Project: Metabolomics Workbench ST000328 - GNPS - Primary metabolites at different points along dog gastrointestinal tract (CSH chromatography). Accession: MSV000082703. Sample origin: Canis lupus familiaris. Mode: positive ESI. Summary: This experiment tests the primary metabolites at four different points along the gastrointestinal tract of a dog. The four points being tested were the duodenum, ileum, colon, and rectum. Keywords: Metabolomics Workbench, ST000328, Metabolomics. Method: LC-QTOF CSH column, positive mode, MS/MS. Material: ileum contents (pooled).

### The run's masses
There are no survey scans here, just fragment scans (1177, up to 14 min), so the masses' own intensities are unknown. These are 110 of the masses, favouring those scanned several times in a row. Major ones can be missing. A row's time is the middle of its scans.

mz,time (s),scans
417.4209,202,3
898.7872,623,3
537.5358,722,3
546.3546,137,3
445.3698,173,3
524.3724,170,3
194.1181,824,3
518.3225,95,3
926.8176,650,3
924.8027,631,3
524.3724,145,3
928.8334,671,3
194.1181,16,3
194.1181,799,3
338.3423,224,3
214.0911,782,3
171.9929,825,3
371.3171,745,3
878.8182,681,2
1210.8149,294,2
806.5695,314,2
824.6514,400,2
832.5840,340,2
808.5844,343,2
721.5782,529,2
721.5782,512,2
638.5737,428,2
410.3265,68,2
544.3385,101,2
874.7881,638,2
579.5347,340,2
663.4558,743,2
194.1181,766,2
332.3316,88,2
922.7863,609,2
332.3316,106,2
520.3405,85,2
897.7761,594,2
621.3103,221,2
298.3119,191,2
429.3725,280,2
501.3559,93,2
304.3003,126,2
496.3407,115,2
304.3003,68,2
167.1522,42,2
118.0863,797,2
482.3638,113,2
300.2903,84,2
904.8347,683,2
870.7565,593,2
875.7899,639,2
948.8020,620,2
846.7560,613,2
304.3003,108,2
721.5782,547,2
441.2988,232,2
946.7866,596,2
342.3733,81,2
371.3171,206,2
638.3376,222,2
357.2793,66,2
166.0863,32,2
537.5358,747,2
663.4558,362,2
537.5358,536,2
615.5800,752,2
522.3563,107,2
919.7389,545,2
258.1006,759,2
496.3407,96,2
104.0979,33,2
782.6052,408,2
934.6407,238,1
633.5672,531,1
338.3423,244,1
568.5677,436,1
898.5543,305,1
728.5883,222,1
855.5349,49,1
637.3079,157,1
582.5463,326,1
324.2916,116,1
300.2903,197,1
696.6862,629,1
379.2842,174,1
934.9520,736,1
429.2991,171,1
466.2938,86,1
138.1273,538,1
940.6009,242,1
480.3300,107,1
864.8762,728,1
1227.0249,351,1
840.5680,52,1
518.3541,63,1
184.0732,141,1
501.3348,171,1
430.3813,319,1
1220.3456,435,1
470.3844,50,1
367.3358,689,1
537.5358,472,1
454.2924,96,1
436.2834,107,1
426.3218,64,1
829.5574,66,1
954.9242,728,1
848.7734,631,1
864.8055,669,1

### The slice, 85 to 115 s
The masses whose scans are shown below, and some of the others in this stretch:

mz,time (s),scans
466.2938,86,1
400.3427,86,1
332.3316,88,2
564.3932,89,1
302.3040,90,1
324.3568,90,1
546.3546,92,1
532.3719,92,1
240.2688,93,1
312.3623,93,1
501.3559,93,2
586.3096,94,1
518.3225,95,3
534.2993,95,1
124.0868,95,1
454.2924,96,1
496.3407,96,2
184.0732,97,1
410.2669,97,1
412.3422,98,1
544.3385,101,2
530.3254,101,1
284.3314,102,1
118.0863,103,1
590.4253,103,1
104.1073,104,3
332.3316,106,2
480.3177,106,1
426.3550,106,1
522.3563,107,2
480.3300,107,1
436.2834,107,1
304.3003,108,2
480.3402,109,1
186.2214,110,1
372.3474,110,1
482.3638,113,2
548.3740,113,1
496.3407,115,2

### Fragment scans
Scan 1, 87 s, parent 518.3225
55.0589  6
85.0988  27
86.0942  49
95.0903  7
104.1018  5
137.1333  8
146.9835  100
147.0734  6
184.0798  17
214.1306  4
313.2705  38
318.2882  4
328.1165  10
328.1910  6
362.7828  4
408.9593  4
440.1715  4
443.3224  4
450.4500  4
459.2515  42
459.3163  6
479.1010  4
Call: Composition C24H50NNaO7P+; not identified further. This ion alone may not settle the call.

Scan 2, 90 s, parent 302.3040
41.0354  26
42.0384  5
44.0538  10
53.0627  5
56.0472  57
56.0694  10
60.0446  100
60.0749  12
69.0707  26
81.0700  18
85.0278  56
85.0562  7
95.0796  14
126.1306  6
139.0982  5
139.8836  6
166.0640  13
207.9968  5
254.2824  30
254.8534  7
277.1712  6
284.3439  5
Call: By mass alone: 85.0278 C4H5O2+, 81.0700 C6H9+, 60.0446 C2H6NO+. No confident formula. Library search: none.

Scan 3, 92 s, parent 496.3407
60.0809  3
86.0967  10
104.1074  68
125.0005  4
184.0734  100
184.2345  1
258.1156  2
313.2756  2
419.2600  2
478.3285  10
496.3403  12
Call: [M+H]+ of LPC 16:0, C24H50NO7P (rule-based lipid annotation).
Peak formulas, by exact mass: m/z 86.0967 C5H12N+; m/z 104.1074 C5H14NO+; m/z 184.0734 C5H15NO4P+; m/z 478.3285 C24H49NO6P+; m/z 496.3403 C24H51NO7P+ (precursor)

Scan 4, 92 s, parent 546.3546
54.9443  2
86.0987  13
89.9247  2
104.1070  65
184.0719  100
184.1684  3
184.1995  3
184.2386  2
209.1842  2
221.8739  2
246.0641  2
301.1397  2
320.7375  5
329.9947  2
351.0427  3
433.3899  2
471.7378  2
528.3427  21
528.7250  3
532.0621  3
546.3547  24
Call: lysophosphatidylcholine; LPC 20:3; C28H52NO7P; [M+H]+.
Peak formulas, by exact mass: m/z 104.1070 C5H14NO+; m/z 184.0719 C5H15NO4P+; m/z 528.3427 C28H51NO6P+; m/z 546.3547 C28H53NO7P+ (precursor)

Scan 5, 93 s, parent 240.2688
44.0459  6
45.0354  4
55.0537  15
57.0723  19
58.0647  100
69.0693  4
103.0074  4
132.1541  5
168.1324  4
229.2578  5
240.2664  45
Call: Ranked ion formulas (unconfirmed): C16H34N+, score 0.80. Top candidate: [M+H]+ of C16H33N. If C16H34N+: peaks explained: 69.0693 C5H9+, 58.0647 C3H8N+, 55.0537 C4H7+. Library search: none.

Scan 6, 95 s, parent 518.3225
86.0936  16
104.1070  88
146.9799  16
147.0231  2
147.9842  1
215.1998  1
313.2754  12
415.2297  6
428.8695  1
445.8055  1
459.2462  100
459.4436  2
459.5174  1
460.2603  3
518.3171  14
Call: Appears at about the same time as scan 3, and the two masses fit one molecule, C24H50NO7P, as [M+H]+ there and [M+Na]+ here. LPC 16:0, C24H50NO7P, [M+Na]+ (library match).
Peak formulas, by exact mass: m/z 104.1070 C5H14NO+; m/z 313.2754 C22H35N+•; m/z 459.2462 C21H41NaO7P+; m/z 518.3171 C24H50NNaO7P+ (precursor)

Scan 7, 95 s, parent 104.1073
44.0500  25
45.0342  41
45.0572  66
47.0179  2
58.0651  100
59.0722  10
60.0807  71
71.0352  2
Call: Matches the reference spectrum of Choline. Formula C5H14NO, ion [M]+, structure C[N+](C)(C)CCO. (Organic nitrogen compounds / Organonitrogen compounds).
Peak formulas, by exact mass: m/z 44.0500 C2H6N+; m/z 45.0342 C2H5O+; m/z 58.0651 C3H8N+ dimethyliminium; m/z 60.0807 C3H10N+ protonated trimethylamine

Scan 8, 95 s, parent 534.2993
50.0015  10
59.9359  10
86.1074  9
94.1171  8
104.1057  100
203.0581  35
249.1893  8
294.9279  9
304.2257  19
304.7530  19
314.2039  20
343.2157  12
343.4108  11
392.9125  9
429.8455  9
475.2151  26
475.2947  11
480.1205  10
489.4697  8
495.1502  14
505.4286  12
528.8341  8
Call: A weak lead: LPC 16:0, C24H50NO7P, [M+K]+. A better scan would help confirm this. Confidence 0.59.
Peak formulas, by exact mass: m/z 50.0015 C3N+; m/z 104.1057 C5H14NO+; m/z 475.2947 C23H49KO5P+

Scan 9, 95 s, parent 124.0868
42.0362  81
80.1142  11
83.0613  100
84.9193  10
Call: Composition C6H10N3+; not identified further. A better scan would help confirm this.

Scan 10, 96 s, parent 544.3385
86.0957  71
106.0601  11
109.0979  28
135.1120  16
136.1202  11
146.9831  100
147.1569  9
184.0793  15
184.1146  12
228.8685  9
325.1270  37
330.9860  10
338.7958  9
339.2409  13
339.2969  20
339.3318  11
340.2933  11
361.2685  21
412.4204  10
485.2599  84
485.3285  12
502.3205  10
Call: A weak lead: LPC 18:1, C26H52NO7P, [M+Na]+. Confidence 0.58.
Peak formulas, by exact mass: m/z 86.0957 C5H12N+; m/z 146.9831 C4H4O4P+; m/z 361.2685 C21H38NaO3+; m/z 485.2599 C23H43NaO7P+

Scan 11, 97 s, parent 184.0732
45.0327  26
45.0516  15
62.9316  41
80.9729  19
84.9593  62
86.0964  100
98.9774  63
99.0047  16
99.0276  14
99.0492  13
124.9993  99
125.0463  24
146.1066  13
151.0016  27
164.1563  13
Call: Ion formula probably C5H15NO4P+. Much of the strong signal is not assigned to this ion.

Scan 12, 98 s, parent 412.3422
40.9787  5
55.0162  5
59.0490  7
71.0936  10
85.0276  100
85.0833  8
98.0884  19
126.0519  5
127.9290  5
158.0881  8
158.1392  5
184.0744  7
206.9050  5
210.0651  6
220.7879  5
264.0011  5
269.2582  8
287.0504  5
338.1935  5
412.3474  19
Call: By mass alone: 158.1392 C6H16N5+, 85.0276 C4H5O2+, 59.0490 C3H7O+. Ranked ion formulas (unconfirmed): C24H46NO4+, score 0.13. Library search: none.

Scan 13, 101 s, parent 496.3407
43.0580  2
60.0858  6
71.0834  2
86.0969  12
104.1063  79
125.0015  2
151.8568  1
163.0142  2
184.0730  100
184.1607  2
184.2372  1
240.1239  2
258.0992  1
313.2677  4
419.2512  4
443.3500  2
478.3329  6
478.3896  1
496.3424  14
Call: LPC 16:0, C24H50NO7P, [M+H]+; lysophosphatidylcholine by its class-specific fragments.
Peak formulas, by exact mass: m/z 86.0969 C5H12N+; m/z 104.1063 C5H14NO+; m/z 184.0730 C5H15NO4P+; m/z 496.3424 C24H51NO7P+ (precursor)

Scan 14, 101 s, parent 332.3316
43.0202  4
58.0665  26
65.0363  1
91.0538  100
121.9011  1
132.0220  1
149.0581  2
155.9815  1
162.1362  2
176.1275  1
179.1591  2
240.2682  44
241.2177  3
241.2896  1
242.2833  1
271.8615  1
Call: Tentatively Benzyl-dimethyl-tetradecylammonium, CCCCCCCCCCCCCC[N+](C)(C)Cc1ccccc1 or a related isomer (C23H42N, [M]+). Confidence 0.52. Class: Benzene and substituted derivatives. A better scan would help confirm this.
Peak formulas, by exact mass: m/z 91.0538 C7H7+; m/z 240.2682 C16H34N+

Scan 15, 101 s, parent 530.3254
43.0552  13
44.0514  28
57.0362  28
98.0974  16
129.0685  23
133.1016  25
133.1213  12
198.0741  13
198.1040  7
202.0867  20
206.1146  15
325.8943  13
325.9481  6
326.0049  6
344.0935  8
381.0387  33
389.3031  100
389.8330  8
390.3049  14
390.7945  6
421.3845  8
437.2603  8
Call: Level 3: LPE 22:4 | C27H48NO7P | [M+H]+.
Peak formulas, by exact mass: m/z 129.0685 C10H9+; m/z 133.1016 C10H13+; m/z 133.1213 C7H17O2+; m/z 389.3031 C25H41O3+

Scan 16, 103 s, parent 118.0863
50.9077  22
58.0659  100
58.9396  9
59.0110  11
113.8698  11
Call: Composition C5H12NO2+; not identified further. Confidence 0.91.
Peak formulas, by exact mass: m/z 58.0659 C3H8N+

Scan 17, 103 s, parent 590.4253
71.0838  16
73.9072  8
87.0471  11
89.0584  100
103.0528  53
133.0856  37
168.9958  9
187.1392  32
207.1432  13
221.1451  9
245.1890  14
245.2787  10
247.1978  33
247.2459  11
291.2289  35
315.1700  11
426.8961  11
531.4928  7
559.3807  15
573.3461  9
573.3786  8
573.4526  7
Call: Precursor loses CH5N to 559.3807. By mass alone: 133.0856 C6H13O3+. No confident formula. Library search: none.

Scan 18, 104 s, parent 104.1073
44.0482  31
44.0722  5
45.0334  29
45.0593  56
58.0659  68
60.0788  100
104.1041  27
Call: Composition C5H14NO+; not identified further. A better scan would help confirm this. Much of the strong signal is not assigned to this ion.

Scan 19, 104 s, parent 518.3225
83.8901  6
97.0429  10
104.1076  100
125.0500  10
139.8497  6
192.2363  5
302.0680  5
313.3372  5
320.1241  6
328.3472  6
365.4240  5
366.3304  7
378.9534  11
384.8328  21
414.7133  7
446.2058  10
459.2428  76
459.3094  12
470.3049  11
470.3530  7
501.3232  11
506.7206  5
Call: This mass peaks at the same time as that of scan 3, and the two masses fit one molecule, C24H50NO7P, as [M+H]+ there and [M+Na]+ here. Probably LPC 16:0, C24H50NO7P, as [M+Na]+.

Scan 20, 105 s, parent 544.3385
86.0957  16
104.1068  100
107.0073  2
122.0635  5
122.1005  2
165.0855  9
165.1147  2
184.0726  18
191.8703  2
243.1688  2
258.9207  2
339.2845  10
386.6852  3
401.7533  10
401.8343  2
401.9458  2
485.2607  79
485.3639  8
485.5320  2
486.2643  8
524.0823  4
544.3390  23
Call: C26H52NNaO7P+; most likely C26H52NO7P as [M+Na]+. No structure assigned. Confidence 0.95. Class: Glycerophospholipids.
Peak formulas, by exact mass: m/z 86.0957 C5H12N+; m/z 104.1068 C5H14NO+; m/z 339.2845 C19H40NaO3+; m/z 485.2607 C23H43NaO7P+; m/z 544.3390 C26H52NNaO7P+ (precursor)

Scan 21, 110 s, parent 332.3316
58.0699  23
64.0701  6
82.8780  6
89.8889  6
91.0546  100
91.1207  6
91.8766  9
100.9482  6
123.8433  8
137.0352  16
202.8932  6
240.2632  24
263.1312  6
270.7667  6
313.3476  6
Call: By mass alone: 91.0546 C7H7+. Ranked ion formulas (unconfirmed): C23H42N+, score 0.10. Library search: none.

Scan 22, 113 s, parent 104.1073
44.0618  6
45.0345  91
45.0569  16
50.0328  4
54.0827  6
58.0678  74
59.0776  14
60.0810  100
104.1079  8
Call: Composition C5H14NO+; not identified further. A better scan would help confirm this.

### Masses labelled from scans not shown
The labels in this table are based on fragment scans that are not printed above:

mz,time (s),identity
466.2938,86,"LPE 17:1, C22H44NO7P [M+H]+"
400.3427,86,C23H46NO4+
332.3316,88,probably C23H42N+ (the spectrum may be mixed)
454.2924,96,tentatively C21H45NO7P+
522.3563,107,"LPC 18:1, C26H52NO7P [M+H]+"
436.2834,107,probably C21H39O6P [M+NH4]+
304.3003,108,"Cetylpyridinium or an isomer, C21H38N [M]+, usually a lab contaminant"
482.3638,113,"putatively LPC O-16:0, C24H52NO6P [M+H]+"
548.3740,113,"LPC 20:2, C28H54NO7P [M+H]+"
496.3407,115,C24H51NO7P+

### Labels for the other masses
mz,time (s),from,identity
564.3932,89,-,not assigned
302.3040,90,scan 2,not assigned
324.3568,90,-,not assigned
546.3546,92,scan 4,"LPC 20:3, C28H52NO7P [M+H]+"
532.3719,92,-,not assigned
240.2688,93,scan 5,not assigned
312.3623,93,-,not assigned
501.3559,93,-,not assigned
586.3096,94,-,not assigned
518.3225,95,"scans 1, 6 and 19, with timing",probably [M+Na]+ of the molecule that gives 496.3407 (LPC 16:0)
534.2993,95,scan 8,"tentatively LPC 16:0, C24H50NO7P [M+K]+"
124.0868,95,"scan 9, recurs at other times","probably C6H10N3+ (perhaps background, or a peak's tail)"
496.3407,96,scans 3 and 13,"LPC 16:0, C24H50NO7P [M+H]+"
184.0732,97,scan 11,tentatively C5H15NO4P+ (the spectrum may be mixed)
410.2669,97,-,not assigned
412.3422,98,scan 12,not assigned
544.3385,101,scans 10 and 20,"tentatively LPC 18:1, C26H52NO7P [M+Na]+"
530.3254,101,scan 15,"LPE 22:4, C27H48NO7P [M+H]+"
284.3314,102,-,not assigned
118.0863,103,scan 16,C5H12NO2+
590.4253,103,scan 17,not assigned
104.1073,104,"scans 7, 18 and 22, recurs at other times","putatively Choline, C5H14NO [M]+ (perhaps background, or a peak's tail)"
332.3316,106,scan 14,"tentatively Benzyl-dimethyl-tetradecylammonium or an isomer, C23H42N [M]+, usually a lab contaminant"
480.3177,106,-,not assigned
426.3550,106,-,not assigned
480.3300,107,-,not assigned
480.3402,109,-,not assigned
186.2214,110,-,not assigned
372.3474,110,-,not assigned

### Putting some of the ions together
- At 96 s, 2 masses probably come from one molecule, LPC 16:0 (C24H50NO7P): 496.3407 [M+H]+ and 518.3225 [M+Na]+.